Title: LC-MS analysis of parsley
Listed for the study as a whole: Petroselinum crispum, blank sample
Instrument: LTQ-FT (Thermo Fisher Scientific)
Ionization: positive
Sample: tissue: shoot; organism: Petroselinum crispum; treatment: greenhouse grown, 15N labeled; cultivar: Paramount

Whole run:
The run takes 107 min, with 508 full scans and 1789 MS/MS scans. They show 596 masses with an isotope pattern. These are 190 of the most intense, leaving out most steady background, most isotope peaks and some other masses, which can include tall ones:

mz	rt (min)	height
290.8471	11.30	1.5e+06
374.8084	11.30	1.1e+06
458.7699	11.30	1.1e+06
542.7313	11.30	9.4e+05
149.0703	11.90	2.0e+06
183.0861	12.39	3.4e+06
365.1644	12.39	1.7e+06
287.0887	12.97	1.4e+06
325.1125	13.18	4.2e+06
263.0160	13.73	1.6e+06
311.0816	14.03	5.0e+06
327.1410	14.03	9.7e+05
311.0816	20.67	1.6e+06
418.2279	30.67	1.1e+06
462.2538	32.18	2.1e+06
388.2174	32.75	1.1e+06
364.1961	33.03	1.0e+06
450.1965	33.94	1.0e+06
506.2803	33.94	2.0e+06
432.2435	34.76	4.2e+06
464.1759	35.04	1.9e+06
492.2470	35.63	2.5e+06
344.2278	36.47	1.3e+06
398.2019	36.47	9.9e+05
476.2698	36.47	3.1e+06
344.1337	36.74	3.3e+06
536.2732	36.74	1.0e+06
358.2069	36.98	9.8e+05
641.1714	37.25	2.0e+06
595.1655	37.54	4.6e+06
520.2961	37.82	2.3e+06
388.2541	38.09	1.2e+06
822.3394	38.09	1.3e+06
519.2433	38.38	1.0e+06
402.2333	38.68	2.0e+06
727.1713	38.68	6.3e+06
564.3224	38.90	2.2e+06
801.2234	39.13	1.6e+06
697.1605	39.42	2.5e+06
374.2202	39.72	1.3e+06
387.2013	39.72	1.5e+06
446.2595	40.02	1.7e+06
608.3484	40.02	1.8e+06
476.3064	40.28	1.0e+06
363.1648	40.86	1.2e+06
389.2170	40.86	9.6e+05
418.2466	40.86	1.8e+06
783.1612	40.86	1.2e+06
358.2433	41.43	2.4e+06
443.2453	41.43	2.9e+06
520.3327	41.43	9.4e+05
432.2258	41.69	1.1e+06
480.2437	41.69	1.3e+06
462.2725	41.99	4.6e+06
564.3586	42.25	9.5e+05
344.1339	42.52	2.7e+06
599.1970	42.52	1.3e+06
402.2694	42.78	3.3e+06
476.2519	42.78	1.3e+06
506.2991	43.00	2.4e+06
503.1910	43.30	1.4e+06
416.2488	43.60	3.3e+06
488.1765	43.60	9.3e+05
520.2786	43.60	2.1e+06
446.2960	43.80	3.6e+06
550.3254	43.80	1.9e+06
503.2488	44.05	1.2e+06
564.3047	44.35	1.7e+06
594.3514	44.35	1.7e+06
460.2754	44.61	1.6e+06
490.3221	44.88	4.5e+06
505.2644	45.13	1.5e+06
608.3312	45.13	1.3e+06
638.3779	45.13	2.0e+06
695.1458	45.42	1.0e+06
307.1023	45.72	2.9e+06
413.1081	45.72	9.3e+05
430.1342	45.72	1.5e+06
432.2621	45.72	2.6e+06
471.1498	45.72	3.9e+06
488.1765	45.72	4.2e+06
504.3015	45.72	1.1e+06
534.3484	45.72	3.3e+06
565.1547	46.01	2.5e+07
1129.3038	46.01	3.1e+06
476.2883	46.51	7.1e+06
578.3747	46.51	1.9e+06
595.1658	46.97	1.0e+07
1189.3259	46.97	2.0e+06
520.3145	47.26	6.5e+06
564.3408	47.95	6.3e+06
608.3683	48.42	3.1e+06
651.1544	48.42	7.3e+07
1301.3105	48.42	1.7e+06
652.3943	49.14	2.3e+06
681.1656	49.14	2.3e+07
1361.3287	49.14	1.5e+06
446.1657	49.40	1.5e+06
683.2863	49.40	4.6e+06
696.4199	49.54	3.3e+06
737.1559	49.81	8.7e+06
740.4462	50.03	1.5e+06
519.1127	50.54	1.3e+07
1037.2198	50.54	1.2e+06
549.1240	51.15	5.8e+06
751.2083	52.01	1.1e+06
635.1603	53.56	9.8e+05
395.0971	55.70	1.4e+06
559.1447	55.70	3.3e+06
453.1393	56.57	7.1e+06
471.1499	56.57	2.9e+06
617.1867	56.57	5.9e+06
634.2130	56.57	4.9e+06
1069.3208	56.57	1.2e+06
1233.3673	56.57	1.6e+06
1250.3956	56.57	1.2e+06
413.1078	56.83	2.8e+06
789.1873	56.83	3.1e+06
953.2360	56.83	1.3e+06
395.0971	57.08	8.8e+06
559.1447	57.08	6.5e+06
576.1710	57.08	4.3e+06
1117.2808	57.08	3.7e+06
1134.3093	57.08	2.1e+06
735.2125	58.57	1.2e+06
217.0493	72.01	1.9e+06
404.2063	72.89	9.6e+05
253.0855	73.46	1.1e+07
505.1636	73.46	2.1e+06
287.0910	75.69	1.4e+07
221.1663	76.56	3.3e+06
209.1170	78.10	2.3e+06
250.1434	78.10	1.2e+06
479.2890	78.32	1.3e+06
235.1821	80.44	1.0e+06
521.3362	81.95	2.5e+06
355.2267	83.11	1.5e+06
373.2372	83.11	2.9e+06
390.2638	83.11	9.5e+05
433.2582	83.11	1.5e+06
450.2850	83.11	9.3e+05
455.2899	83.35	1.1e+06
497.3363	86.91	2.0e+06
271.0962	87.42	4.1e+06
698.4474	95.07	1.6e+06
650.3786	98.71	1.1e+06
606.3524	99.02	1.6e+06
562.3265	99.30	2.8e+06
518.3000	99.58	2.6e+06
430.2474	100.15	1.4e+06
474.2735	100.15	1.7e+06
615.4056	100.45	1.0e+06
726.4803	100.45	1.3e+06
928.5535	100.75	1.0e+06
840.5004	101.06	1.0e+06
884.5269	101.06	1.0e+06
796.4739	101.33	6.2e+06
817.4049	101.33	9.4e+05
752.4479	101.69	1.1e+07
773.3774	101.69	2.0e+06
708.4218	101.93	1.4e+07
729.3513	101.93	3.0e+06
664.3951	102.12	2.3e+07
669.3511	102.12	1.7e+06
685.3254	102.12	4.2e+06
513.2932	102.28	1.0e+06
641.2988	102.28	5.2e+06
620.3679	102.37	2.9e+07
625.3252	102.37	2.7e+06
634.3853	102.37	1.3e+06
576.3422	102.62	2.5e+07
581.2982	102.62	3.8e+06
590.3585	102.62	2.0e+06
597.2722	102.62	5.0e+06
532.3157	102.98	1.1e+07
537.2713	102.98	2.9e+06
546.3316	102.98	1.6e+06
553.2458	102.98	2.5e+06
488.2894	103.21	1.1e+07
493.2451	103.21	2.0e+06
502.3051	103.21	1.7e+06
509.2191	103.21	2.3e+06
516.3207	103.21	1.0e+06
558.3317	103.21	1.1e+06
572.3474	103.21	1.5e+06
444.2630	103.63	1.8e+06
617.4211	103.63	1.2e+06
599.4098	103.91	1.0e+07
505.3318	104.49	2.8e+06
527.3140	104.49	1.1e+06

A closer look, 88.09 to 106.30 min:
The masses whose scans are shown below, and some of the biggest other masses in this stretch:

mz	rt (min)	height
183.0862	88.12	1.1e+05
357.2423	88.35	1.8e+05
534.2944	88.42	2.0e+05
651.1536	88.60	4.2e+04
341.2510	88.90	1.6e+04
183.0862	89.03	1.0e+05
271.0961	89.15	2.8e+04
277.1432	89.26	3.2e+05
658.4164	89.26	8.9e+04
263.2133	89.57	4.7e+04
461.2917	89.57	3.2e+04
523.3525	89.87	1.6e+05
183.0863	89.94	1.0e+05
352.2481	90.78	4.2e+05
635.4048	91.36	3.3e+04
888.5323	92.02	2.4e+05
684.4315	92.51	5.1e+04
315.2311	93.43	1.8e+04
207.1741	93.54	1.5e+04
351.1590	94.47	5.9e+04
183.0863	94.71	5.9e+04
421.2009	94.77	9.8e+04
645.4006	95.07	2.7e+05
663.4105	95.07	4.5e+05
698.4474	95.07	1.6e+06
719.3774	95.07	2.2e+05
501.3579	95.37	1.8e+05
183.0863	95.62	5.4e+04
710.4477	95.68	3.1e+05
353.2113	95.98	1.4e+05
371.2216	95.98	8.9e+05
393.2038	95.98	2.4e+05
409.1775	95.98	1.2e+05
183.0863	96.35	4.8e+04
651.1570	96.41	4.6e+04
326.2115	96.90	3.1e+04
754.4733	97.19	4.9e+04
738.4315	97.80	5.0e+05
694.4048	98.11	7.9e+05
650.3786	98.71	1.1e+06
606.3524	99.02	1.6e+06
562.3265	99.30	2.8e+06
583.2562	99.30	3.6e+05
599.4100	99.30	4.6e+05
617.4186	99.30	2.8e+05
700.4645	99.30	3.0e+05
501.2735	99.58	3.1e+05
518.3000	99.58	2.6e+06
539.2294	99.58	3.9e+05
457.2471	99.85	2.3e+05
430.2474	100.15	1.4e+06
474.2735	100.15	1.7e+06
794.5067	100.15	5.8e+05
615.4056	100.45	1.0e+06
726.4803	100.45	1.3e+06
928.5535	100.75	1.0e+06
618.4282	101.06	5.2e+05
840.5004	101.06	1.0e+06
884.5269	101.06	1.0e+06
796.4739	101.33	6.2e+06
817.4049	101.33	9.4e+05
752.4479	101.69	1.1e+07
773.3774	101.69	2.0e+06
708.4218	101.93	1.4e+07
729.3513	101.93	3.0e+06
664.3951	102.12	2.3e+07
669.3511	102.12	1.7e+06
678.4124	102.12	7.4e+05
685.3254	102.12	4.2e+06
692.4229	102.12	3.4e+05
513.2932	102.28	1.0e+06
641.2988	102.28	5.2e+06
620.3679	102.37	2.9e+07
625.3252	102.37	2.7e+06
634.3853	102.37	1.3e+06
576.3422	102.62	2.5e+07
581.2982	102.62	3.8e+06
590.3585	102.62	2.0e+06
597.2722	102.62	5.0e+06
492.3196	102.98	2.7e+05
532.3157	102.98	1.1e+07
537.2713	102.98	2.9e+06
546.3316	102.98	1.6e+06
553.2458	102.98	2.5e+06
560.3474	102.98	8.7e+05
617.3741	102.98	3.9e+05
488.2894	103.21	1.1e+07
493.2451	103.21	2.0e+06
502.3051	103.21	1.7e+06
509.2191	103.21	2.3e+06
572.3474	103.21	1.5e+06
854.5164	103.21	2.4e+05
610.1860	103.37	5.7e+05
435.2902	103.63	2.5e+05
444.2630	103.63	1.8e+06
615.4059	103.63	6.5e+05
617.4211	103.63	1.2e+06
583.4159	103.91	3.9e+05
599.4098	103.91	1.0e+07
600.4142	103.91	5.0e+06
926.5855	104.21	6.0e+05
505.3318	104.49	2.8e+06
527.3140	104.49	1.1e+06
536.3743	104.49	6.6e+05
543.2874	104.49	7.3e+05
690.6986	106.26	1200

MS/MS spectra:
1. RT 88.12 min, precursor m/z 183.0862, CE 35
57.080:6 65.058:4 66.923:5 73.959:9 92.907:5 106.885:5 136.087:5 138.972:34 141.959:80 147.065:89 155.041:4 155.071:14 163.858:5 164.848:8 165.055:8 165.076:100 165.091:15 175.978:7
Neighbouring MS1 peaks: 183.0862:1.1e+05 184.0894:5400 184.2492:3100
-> Likely Mannitol, OCC(O)C(O)C(O)C(O)CO or a close isomer (C6H14O6, [M+H]+). Estimated probability 0.80.
Fragment ions:
- 165.076 C6H13O5+ (loss of H2O)
- 147.065 C6H11O4+ (loss of 2 H2O)

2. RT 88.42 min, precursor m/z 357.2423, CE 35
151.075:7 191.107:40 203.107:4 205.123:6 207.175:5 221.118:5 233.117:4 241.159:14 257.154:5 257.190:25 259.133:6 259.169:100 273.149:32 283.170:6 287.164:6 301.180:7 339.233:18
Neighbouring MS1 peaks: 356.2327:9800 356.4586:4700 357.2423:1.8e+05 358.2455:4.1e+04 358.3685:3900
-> Composition C23H33O3+; not identified further. Estimated probability 1.00.
Fragment ions:
- 339.233 C23H31O2+ (loss of H2O)
- 301.180 C19H25O3+ (loss of C4H8)
- 287.164 C18H23O3+ (loss of C5H10)
- 283.170 C19H23O2+ (loss of C4H10O)
- 273.149 C17H21O3+ (loss of C6H12)
- 259.169 C17H23O2+ (loss of C6H10O)
- 259.133 C16H19O3+ (loss of C7H14)
- 257.190 C18H25O+
- 257.154 C17H21O2+
- 241.159 C17H21O+
- 233.117 C14H17O3+
- 221.118 C13H17O3+
- 207.175 C14H23O+
- 205.123 C13H17O2+
- 203.107 C13H15O2+
- 191.107 C12H15O2+
- 151.075 C9H11O2+

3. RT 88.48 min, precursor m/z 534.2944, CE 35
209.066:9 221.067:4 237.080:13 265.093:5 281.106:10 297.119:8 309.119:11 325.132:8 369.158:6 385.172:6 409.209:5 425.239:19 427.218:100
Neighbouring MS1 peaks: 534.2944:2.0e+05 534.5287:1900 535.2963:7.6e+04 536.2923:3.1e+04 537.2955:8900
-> Best ion formula, uncertain: C24H50KNO7P+. This ion alone may not settle the call.

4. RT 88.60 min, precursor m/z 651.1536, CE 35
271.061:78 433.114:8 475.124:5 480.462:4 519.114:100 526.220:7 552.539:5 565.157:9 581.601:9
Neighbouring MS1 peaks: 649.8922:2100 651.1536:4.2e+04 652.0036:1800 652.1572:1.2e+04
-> Likely formula C29H30O17 ([M+H]+, ion C29H31O17+). Estimated probability 0.71.
Fragment ions:
- 565.157 C26H29O14+ (loss of C3H2O3)
- 519.114 C24H23O13+
- 475.124 C23H23O11+
- 433.114 C21H21O10+
- 271.061 C15H11O5+

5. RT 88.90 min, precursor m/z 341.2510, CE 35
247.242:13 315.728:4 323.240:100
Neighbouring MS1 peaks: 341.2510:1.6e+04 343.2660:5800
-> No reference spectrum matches. Tentative formulas, best first: C20H37O2S+ 0.17. Neutral losses: H2O to 323.240.

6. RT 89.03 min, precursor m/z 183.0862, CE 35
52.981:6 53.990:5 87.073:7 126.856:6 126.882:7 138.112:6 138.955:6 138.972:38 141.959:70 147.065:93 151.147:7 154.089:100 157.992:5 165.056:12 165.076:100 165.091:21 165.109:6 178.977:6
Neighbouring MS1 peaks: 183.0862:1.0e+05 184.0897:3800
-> Tentatively Mannitol, OCC(O)C(O)C(O)C(O)CO or a related isomer (C6H14O6, [M+H]+). Much of the strong signal is not assigned to this ion.

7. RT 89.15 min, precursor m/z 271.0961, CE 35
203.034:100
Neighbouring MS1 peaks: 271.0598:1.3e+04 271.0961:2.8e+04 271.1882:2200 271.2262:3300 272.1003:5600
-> Likely formula C16H14O4 ([M+H]+, ion C16H15O4+). Estimated probability 0.73.
Fragment ions:
- 203.034 C11H7O4+ (loss of C5H8)

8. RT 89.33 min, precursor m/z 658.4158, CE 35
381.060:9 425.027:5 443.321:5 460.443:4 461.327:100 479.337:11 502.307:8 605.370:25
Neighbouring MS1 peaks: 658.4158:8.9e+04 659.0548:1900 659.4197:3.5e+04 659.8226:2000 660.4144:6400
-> Best ion formula, uncertain: C34H60NO11+. Estimated probability 0.59.
Fragment ions:
- 605.370 C34H53O9+ (loss of 2 H2O + NH3)
- 479.337 C28H47O6+
- 461.327 C28H45O5+

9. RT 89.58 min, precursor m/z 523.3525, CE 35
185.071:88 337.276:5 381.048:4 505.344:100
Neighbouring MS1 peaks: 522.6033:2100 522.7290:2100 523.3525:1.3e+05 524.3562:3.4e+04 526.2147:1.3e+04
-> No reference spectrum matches. Tentative formulas, best first: C32H47N2O4+ 0.82. If C32H47N2O4+: assigned product ions: 505.344 C32H45N2O3+, 185.071 C11H9N2O+. Neutral losses: H2O to 505.344.

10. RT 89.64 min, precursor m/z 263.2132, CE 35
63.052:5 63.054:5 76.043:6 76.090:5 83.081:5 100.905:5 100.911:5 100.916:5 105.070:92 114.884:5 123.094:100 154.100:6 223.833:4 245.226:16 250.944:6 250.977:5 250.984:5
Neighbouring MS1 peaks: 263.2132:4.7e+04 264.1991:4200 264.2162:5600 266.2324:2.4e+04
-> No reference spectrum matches. Tentative formulas, best first: C14H32O2P+ 0.20.

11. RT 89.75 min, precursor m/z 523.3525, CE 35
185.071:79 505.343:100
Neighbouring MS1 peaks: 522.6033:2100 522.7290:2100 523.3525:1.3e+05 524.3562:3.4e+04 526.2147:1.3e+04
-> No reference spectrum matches. Tentative formulas, best first: C32H47N2O4+ 0.86. If C32H47N2O4+: fragments: 505.343 C32H45N2O3+, 185.071 C11H9N2O+. Neutral losses: H2O to 505.343.

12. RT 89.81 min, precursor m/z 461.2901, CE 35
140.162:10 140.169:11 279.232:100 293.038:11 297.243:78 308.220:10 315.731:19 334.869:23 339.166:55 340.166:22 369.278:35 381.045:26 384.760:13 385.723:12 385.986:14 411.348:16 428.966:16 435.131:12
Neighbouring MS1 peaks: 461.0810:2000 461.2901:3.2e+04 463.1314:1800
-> Best ion formula, uncertain: C27H41O6+. Much of the strong signal is not assigned to this ion.

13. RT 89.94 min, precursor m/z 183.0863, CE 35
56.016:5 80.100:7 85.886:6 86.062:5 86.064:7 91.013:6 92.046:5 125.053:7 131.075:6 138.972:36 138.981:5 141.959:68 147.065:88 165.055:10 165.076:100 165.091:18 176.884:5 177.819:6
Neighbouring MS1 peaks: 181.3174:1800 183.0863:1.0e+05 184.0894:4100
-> Likely Mannitol, OCC(O)C(O)C(O)C(O)CO or a close isomer (C6H14O6, [M+H]+). Estimated probability 0.79.
Fragment ions:
- 165.076 C6H13O5+ (loss of H2O)
- 147.065 C6H11O4+ (loss of 2 H2O)

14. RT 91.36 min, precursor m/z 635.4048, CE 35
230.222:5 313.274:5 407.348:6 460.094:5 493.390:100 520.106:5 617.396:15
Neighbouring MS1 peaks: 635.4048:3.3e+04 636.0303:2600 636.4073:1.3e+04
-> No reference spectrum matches. Tentative formulas, best first: C38H55N2O6+ 0.61. Top candidate: [M+H]+ of C38H54N2O6. If C38H55N2O6+: assigned ions: 617.396 C38H53N2O5+, 313.274 C19H37O3+. Neutral losses: H2O to 617.396.

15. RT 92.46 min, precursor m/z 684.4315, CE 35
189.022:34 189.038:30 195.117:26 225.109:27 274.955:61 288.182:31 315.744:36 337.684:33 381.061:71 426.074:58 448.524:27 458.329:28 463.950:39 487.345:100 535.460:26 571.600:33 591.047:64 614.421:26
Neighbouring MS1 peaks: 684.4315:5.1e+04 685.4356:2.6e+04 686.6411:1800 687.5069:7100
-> Best ion formula, uncertain: C36H62NO11+. Much of the strong signal is not assigned to this ion.

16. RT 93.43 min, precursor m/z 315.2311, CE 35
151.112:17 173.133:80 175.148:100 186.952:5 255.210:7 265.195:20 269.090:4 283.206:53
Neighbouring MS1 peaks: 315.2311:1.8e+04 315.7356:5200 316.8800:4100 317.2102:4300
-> Composition C21H31O2+; not identified further. Estimated probability 0.99.
Fragment ions:
- 283.206 C20H27O+ (loss of CH4O)
- 265.195 C20H25+
- 255.210 C19H27+ (loss of C2H4O2)
- 175.148 C13H19+
- 173.133 C13H17+
- 151.112 C10H15O+
Structure candidates for C21H30O2 [M+H]+, most likely first:
- 0.13 COC(=O)C=C(C)C=CC=C(C)C=CC1C(C)=CCCC1(C)C (in silico)
- 0.87 something else

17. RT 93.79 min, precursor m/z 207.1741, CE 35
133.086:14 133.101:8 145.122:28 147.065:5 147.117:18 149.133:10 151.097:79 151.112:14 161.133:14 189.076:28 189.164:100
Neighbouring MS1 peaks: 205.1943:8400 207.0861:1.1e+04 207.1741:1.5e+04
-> Composition C14H23O+; not identified further. Much of the strong signal is not assigned to this ion.

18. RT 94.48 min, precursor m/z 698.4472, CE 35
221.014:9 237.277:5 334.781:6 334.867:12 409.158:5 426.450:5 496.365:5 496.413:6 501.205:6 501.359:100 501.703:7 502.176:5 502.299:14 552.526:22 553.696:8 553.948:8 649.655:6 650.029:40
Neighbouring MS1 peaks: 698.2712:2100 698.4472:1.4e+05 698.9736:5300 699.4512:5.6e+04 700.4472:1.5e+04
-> Best ion formula, uncertain: C37H64NO11+. Estimated probability 0.59.
Fragment ions:
- 502.299 C25H44NO9+
- 501.359 C31H49O5+
- 496.413 C33H54NO2+
- 496.365 C28H50NO6+

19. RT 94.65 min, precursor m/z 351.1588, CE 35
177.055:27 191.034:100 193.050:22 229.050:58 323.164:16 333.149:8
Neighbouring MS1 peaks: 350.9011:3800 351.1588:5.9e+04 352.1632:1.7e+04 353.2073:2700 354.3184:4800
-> Best ion formula, uncertain: C22H23O4+. Estimated probability 0.69.
Fragment ions:
- 333.149 C22H21O3+ (loss of H2O)
- 323.164 C21H23O3+ (loss of CO)
- 229.050 C13H9O4+
- 193.050 C10H9O4+
- 191.034 C10H7O4+
- 177.055 C10H9O3+

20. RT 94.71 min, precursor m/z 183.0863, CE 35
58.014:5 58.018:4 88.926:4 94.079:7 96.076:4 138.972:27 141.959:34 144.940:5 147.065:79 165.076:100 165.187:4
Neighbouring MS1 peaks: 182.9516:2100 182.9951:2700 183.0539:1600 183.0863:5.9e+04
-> Tentatively Mannitol, OCC(O)C(O)C(O)C(O)CO or a related isomer (C6H14O6, [M+H]+). This scan alone may not settle the call. Estimated probability 0.62.
Fragment ions:
- 165.076 C6H13O5+ (loss of H2O)
- 147.065 C6H11O4+ (loss of 2 H2O)
Structure candidates for C6H14O6 [M+H]+, most likely first:
- 0.39 Mannitol, OCC(O)C(O)C(O)C(O)CO
- 0.03 3-(hydroxymethyl)pentane-1,2,3,4,5-pentol, OCC(O)C(O)(CO)C(O)CO
- 0.58 something else

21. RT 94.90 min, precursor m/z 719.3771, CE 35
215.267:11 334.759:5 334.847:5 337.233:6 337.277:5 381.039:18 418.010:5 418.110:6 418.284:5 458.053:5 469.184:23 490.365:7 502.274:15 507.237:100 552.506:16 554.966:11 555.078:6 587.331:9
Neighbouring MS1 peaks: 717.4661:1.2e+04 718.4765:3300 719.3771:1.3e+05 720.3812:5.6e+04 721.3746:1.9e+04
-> Best ion formula, uncertain: C40H56NaO10+. Estimated probability 0.51.

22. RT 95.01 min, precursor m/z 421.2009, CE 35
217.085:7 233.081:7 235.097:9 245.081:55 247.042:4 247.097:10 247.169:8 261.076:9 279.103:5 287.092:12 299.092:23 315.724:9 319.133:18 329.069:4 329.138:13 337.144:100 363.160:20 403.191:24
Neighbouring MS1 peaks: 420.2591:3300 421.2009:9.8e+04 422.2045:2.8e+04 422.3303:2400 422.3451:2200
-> Best ion formula, uncertain: C26H29O5+. Estimated probability 0.80.
Fragment ions:
- 403.191 C26H27O4+ (loss of H2O)
- 363.160 C23H23O4+ (loss of C3H6O)
- 337.144 C21H21O4+ (loss of C5H8O)
- 329.138 C19H21O5+ (loss of C7H8)
- 319.133 C21H19O3+
- 299.092 C17H15O5+
- 287.092 C16H15O5+
- 279.103 C18H15O3+
- 261.076 C14H13O5+
- 247.169 C16H23O2+
- 247.097 C14H15O4+
- 245.081 C14H13O4+
- 235.097 C13H15O4+
- 233.081 C13H13O4+
- 217.085 C13H13O3+

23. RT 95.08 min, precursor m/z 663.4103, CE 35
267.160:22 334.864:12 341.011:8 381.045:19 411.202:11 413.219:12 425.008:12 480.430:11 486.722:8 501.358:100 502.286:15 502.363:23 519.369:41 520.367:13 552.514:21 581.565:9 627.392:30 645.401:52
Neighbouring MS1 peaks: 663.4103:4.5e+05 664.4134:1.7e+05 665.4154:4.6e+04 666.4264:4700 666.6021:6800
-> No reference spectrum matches. Tentative formulas, best first: C38H55N4O6+ 0.10. Neutral losses: H2O to 645.401, C6H10O5 to 501.358.

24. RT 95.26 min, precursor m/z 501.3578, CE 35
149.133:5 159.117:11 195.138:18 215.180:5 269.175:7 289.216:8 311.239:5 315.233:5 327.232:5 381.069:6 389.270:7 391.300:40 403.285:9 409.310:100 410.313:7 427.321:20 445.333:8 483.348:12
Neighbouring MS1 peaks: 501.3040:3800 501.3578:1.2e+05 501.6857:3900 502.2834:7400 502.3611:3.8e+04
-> Composition C31H49O5+; not identified further. Estimated probability 0.99.
Fragment ions:
- 483.348 C31H47O4+ (loss of H2O)
- 445.333 C28H45O4+ (loss of C3H4O)
- 427.321 C28H43O3+ (loss of C3H6O2)
- 409.310 C28H41O2+ (loss of C3H8O3)
- 403.285 C25H39O4+ (loss of C6H10O)
- 391.300 C28H39O+
- 389.270 C24H37O4+
- 327.232 C22H31O2+
- 289.216 C19H29O2+
- 269.175 C15H25O4+
- 215.180 C16H23+
- 195.138 C12H19O2+
- 159.117 C12H15+
- 149.133 C11H17+

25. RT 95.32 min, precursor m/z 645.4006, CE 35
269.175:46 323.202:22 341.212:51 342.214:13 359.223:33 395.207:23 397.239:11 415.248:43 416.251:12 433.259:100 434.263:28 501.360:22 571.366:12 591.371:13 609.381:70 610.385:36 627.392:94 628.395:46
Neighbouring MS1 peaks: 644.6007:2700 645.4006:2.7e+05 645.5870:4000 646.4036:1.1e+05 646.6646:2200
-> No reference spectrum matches. No confident formula. Neutral losses: H2O to 627.392, 2 H2O to 609.381, 3 H2O to 591.371.

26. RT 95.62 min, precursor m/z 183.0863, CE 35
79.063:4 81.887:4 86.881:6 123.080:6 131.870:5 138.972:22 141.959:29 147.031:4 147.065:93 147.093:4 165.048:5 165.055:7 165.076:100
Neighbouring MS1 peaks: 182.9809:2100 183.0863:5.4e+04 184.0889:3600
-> Likely Mannitol, OCC(O)C(O)C(O)C(O)CO or a close isomer (C6H14O6, [M+H]+). Estimated probability 0.76.
Fragment ions:
- 165.076 C6H13O5+ (loss of H2O)
- 147.065 C6H11O4+ (loss of 2 H2O)

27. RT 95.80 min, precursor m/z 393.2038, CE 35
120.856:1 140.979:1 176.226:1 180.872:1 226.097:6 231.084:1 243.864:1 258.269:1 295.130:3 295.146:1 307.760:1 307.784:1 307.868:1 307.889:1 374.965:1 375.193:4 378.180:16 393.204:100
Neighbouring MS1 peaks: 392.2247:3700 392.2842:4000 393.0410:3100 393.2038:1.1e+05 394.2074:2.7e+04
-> Composition C23H30NaO4+; not identified further. This ion alone may not settle the call. Estimated probability 0.90.
Fragment ions:
- 393.204 precursor
- 378.180 C22H27NaO4+•
- 375.193 C23H28NaO3+ (loss of H2O)
- 295.130 C17H20NaO3+ (loss of C6H10O)
- 226.097 C13H15NaO2+•

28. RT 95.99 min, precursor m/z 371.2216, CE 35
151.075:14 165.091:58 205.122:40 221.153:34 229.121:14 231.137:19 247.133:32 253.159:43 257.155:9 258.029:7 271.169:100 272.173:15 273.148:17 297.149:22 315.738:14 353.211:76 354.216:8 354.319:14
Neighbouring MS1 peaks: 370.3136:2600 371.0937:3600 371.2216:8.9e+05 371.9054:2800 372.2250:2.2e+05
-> Appears at about the same time as scan 27, and together they fit one molecule, C23H30O4, as [M+Na]+ there and [M+H]+ here. That would make the ion C23H31O4+.
Fragment ions:
- 353.211 C23H29O3+ (loss of H2O)
- 297.149 C19H21O3+ (loss of C4H10O)
- 273.148 C17H21O3+ (loss of C6H10O)
- 271.169 C18H23O2+
- 253.159 C18H21O+
- 247.133 C15H19O3+
- 231.137 C15H19O2+
- 229.121 C15H17O2+
- 221.153 C14H21O2+
- 205.122 C13H17O2+
- 165.091 C10H13O2+
- 151.075 C9H11O2+

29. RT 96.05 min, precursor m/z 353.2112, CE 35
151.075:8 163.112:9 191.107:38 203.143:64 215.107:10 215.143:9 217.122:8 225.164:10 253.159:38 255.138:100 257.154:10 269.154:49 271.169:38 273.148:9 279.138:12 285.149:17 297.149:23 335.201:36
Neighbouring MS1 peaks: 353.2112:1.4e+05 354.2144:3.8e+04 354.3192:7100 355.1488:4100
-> Composition C23H29O3+; not identified further. Estimated probability 0.98.
Fragment ions:
- 335.201 C23H27O2+ (loss of H2O)
- 297.149 C19H21O3+ (loss of C4H8)
- 285.149 C18H21O3+ (loss of C5H8)
- 279.138 C19H19O2+ (loss of C4H10O)
- 273.148 C17H21O3+ (loss of C6H8)
- 271.169 C18H23O2+ (loss of C5H6O)
- 269.154 C18H21O2+ (loss of C5H8O)
- 257.154 C17H21O2+ (loss of C6H8O)
- 255.138 C17H19O2+ (loss of C6H10O)
- 253.159 C18H21O+
- 225.164 C17H21+
- 217.122 C14H17O2+
- 215.143 C15H19O+
- 215.107 C14H15O2+
- 203.143 C14H19O+
- 191.107 C12H15O2+
- 163.112 C11H15O+
- 151.075 C9H11O2+

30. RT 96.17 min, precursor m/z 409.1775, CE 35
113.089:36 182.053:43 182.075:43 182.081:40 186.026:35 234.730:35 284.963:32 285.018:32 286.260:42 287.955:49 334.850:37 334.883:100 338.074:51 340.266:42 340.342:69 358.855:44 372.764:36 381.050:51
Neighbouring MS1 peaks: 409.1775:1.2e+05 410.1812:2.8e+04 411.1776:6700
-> This mass peaks at the same time as that of scan 27, and together they fit one molecule, C23H30O4, as [M+Na]+ there and [M+K]+ here. So this ion is probably C23H30KO4+.

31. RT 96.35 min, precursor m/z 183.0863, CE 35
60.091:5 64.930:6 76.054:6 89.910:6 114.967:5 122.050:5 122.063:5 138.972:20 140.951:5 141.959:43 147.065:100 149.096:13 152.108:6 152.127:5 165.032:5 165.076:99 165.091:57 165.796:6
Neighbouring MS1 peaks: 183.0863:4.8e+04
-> Likely Mannitol, OCC(O)C(O)C(O)C(O)CO or a close isomer (C6H14O6, [M+H]+). Estimated probability 0.76.
Fragment ions:
- 165.076 C6H13O5+ (loss of H2O)
- 147.065 C6H11O4+ (loss of 2 H2O)

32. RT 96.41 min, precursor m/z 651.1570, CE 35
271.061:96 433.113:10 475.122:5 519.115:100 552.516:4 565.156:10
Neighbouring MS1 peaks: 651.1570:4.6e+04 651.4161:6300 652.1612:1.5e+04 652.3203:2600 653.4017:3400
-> Likely formula C29H30O17 ([M+H]+, ion C29H31O17+). Estimated probability 0.72.
Fragment ions:
- 565.156 C26H29O14+ (loss of C3H2O3)
- 519.115 C24H23O13+
- 475.122 C23H23O11+
- 433.113 C21H21O10+
- 271.061 C15H11O5+

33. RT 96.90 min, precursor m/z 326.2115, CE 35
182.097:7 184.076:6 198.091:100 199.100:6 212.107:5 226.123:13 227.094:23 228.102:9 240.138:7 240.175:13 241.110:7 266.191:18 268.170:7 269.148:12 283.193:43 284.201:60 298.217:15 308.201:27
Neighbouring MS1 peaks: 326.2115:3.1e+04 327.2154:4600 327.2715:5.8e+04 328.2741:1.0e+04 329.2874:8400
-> Likely formula C21H27NO2 ([M+H]+, ion C21H28NO2+). Estimated probability 0.93.
Fragment ions:
- 308.201 C21H26NO+ (loss of H2O)
- 298.217 C20H28NO+ (loss of CO)
- 284.201 C19H26NO+ (loss of C2H2O)
- 283.193 C19H25NO+•
- 268.170 C18H22NO+ (loss of C3H6O)
- 266.191 C19H24N+ (loss of C2H4O2)
- 240.175 C17H22N+ (loss of C4H6O2)
- 240.138 C16H18NO+ (loss of C5H10O)
- 228.102 C14H14NO2+ (loss of C7H14)
- 227.094 C14H13NO2+•
- 226.123 C15H16NO+
- 212.107 C14H14NO+
- 198.091 C13H12NO+
- 184.076 C12H10NO+
- 182.097 C13H12N+

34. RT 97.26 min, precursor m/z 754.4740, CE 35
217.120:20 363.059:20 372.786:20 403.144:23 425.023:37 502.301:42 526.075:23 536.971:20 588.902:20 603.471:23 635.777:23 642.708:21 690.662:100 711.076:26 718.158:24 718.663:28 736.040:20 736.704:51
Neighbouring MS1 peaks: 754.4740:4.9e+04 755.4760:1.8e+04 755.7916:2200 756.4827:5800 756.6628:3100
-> Best ion formula, uncertain: C40H68NO12+. This ion alone may not settle the call. Much of the strong signal is not assigned to this ion.

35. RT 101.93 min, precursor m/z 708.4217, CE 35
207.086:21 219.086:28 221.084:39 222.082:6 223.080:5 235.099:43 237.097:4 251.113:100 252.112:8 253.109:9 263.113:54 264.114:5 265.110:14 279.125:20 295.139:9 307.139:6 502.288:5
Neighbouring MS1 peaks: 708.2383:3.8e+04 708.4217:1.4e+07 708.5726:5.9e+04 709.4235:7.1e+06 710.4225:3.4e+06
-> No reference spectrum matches. Tentative formulas, best first: C40H58N3O8+ 0.09.

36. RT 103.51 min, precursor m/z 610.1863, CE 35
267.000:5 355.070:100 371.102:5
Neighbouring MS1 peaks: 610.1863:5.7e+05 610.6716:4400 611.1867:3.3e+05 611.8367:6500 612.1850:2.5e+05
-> Likely siloxane background ion. Estimated probability 0.95.

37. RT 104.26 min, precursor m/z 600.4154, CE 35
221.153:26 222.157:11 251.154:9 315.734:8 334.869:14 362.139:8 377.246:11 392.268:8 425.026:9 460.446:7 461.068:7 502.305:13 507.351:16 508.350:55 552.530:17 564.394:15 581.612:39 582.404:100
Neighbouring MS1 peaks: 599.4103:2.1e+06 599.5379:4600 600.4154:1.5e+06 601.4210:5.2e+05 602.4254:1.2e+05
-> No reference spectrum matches. No confident formula. Neutral losses: H2O to 582.404, 2 H2O to 564.394.

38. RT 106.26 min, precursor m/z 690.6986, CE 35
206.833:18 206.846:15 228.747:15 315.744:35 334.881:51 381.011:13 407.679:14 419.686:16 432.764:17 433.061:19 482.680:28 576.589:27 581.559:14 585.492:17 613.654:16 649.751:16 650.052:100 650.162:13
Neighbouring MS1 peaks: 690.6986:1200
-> Likely inorganic or metal-containing ion. Estimated probability 0.65.

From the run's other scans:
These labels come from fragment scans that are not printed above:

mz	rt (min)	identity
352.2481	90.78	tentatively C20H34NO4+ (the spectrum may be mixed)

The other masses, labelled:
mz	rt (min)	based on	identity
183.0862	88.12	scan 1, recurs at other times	likely Mannitol or an isomer, C6H14O6 [M+H]+ (perhaps background, or a peak's tail)
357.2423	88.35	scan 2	C23H33O3+
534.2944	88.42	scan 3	tentatively C24H50KNO7P+
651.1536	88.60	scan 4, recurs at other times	probably C29H30O17 [M+H]+ (perhaps background, or a peak's tail)
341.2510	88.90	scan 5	unlabelled
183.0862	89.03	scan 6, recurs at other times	tentatively Mannitol or an isomer, C6H14O6 [M+H]+ (the spectrum may be mixed) (perhaps background, or a peak's tail)
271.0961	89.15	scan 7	probably C16H14O4 [M+H]+
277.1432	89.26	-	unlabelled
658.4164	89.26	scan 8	tentatively C34H60NO11+
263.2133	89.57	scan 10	unlabelled
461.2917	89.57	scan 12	tentatively C27H41O6+ (the spectrum may be mixed)
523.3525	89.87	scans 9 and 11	unlabelled
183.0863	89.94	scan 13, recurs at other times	likely Mannitol or an isomer, C6H14O6 [M+H]+ (perhaps background, or a peak's tail)
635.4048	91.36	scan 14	unlabelled
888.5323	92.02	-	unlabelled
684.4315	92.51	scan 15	tentatively C36H62NO11+ (the spectrum may be mixed)
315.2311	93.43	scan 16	C21H31O2+
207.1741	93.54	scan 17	probably C14H23O+ (the spectrum may be mixed)
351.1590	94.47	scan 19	tentatively C22H23O4+
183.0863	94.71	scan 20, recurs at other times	tentatively Mannitol or an isomer, C6H14O6 [M+H]+ (perhaps background, or a peak's tail)
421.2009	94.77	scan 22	tentatively C26H29O5+
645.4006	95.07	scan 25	unlabelled
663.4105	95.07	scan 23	unlabelled
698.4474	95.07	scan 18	tentatively C37H64NO11+
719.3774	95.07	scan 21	tentatively C40H56NaO10+
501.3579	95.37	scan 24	C31H49O5+
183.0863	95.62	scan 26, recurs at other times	likely Mannitol or an isomer, C6H14O6 [M+H]+ (perhaps background, or a peak's tail)
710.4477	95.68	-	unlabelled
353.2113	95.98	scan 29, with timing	C23H29O3+, probably an in-source fragment of the molecule that gives 371.2216 (C23H30O4)
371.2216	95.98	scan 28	C23H31O4+, which with 393.2038, 409.1775 and 353.2113 fits [M+H]+ of C23H30O4
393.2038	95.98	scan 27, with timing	probably [M+Na]+ of the molecule that gives 371.2216 (C23H30O4)
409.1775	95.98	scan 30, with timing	probably [M+K]+ of the molecule that gives 371.2216 (C23H30O4)
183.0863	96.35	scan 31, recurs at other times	likely Mannitol or an isomer, C6H14O6 [M+H]+ (perhaps background, or a peak's tail)
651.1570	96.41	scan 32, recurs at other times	probably C29H30O17 [M+H]+ (perhaps background, or a peak's tail)
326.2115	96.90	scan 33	probably C21H27NO2 [M+H]+
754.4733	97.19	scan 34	tentatively C40H68NO12+ (the spectrum may be mixed)
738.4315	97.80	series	probably a PEG-type polymer or detergent, one of a series 44.026 Da apart in neutral mass
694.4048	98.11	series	probably a PEG-type polymer or detergent, one of a series 44.026 Da apart in neutral mass
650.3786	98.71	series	probably a PEG-type polymer or detergent, one of a series 44.026 Da apart in neutral mass
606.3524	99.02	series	probably a PEG-type polymer or detergent, one of a series 44.026 Da apart in neutral mass
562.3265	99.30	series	probably a PEG-type polymer or detergent, one of a series 44.026 Da apart in neutral mass
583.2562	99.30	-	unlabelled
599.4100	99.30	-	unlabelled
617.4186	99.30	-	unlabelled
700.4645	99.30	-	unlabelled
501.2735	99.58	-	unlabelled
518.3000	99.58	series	probably a PEG-type polymer or detergent, one of a series 44.026 Da apart in neutral mass
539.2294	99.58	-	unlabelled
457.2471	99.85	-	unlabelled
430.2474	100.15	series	probably a PEG-type polymer or detergent, one of a series 44.026 Da apart in neutral mass
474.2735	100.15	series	probably a PEG-type polymer or detergent, one of a series 44.026 Da apart in neutral mass
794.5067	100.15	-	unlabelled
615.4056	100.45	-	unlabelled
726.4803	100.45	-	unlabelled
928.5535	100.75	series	probably a PEG-type polymer or detergent, one of a series 44.026 Da apart in neutral mass
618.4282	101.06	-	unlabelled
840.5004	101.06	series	probably a PEG-type polymer or detergent, one of a series 44.026 Da apart in neutral mass
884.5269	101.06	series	probably a PEG-type polymer or detergent, one of a series 44.026 Da apart in neutral mass
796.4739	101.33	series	probably a PEG-type polymer or detergent, one of a series 44.026 Da apart in neutral mass
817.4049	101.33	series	probably a PEG-type polymer or detergent, one of a series 44.026 Da apart in neutral mass
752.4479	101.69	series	probably a PEG-type polymer or detergent, one of a series 44.026 Da apart in neutral mass
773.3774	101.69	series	probably a PEG-type polymer or detergent, one of a series 44.026 Da apart in neutral mass
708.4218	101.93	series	probably a PEG-type polymer or detergent, one of a series 44.026 Da apart in neutral mass
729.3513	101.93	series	probably a PEG-type polymer or detergent, one of a series 44.026 Da apart in neutral mass
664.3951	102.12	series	probably a PEG-type polymer or detergent, one of a series 44.026 Da apart in neutral mass
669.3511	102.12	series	probably a PEG-type polymer or detergent, one of a series 44.026 Da apart in neutral mass
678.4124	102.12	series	probably a PEG-type polymer or detergent, one of a series 44.026 Da apart in neutral mass
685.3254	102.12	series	probably a PEG-type polymer or detergent, one of a series 44.026 Da apart in neutral mass
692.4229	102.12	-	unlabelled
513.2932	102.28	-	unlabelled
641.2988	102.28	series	probably a PEG-type polymer or detergent, one of a series 44.026 Da apart in neutral mass
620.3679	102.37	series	probably a PEG-type polymer or detergent, one of a series 44.026 Da apart in neutral mass
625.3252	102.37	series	probably a PEG-type polymer or detergent, one of a series 44.026 Da apart in neutral mass
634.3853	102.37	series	probably a PEG-type polymer or detergent, one of a series 44.026 Da apart in neutral mass
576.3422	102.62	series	probably a PEG-type polymer or detergent, one of a series 44.026 Da apart in neutral mass
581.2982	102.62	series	probably a PEG-type polymer or detergent, one of a series 44.026 Da apart in neutral mass
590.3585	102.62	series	probably a PEG-type polymer or detergent, one of a series 44.026 Da apart in neutral mass
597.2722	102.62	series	probably a PEG-type polymer or detergent, one of a series 44.026 Da apart in neutral mass
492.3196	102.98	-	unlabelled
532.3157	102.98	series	probably a PEG-type polymer or detergent, one of a series 44.026 Da apart in neutral mass
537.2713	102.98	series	probably a PEG-type polymer or detergent, one of a series 44.026 Da apart in neutral mass
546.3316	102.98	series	probably a PEG-type polymer or detergent, one of a series 44.026 Da apart in neutral mass
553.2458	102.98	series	probably a PEG-type polymer or detergent, one of a series 44.026 Da apart in neutral mass
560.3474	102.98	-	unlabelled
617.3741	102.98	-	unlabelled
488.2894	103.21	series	probably a PEG-type polymer or detergent, one of a series 44.026 Da apart in neutral mass
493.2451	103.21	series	probably a PEG-type polymer or detergent, one of a series 44.026 Da apart in neutral mass
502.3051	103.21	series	probably a PEG-type polymer or detergent, one of a series 44.026 Da apart in neutral mass
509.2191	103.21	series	probably a PEG-type polymer or detergent, one of a series 44.026 Da apart in neutral mass
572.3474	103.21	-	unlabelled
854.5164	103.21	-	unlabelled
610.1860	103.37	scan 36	probably a siloxane background ion
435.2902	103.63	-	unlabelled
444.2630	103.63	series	probably a PEG-type polymer or detergent, one of a series 44.026 Da apart in neutral mass
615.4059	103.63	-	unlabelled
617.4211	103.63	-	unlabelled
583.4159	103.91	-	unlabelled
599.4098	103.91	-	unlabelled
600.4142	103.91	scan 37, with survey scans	probably an isotope peak of 599.4098
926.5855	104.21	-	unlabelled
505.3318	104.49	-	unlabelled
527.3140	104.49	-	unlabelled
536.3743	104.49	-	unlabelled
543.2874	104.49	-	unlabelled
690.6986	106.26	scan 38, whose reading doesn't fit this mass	unlabelled

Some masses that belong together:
- At 95.98 min, 4 masses probably come from one molecule, C23H30O4: 371.2216 [M+H]+, 393.2038 [M+Na]+, 409.1775 [M+K]+ and 353.2113 fragment.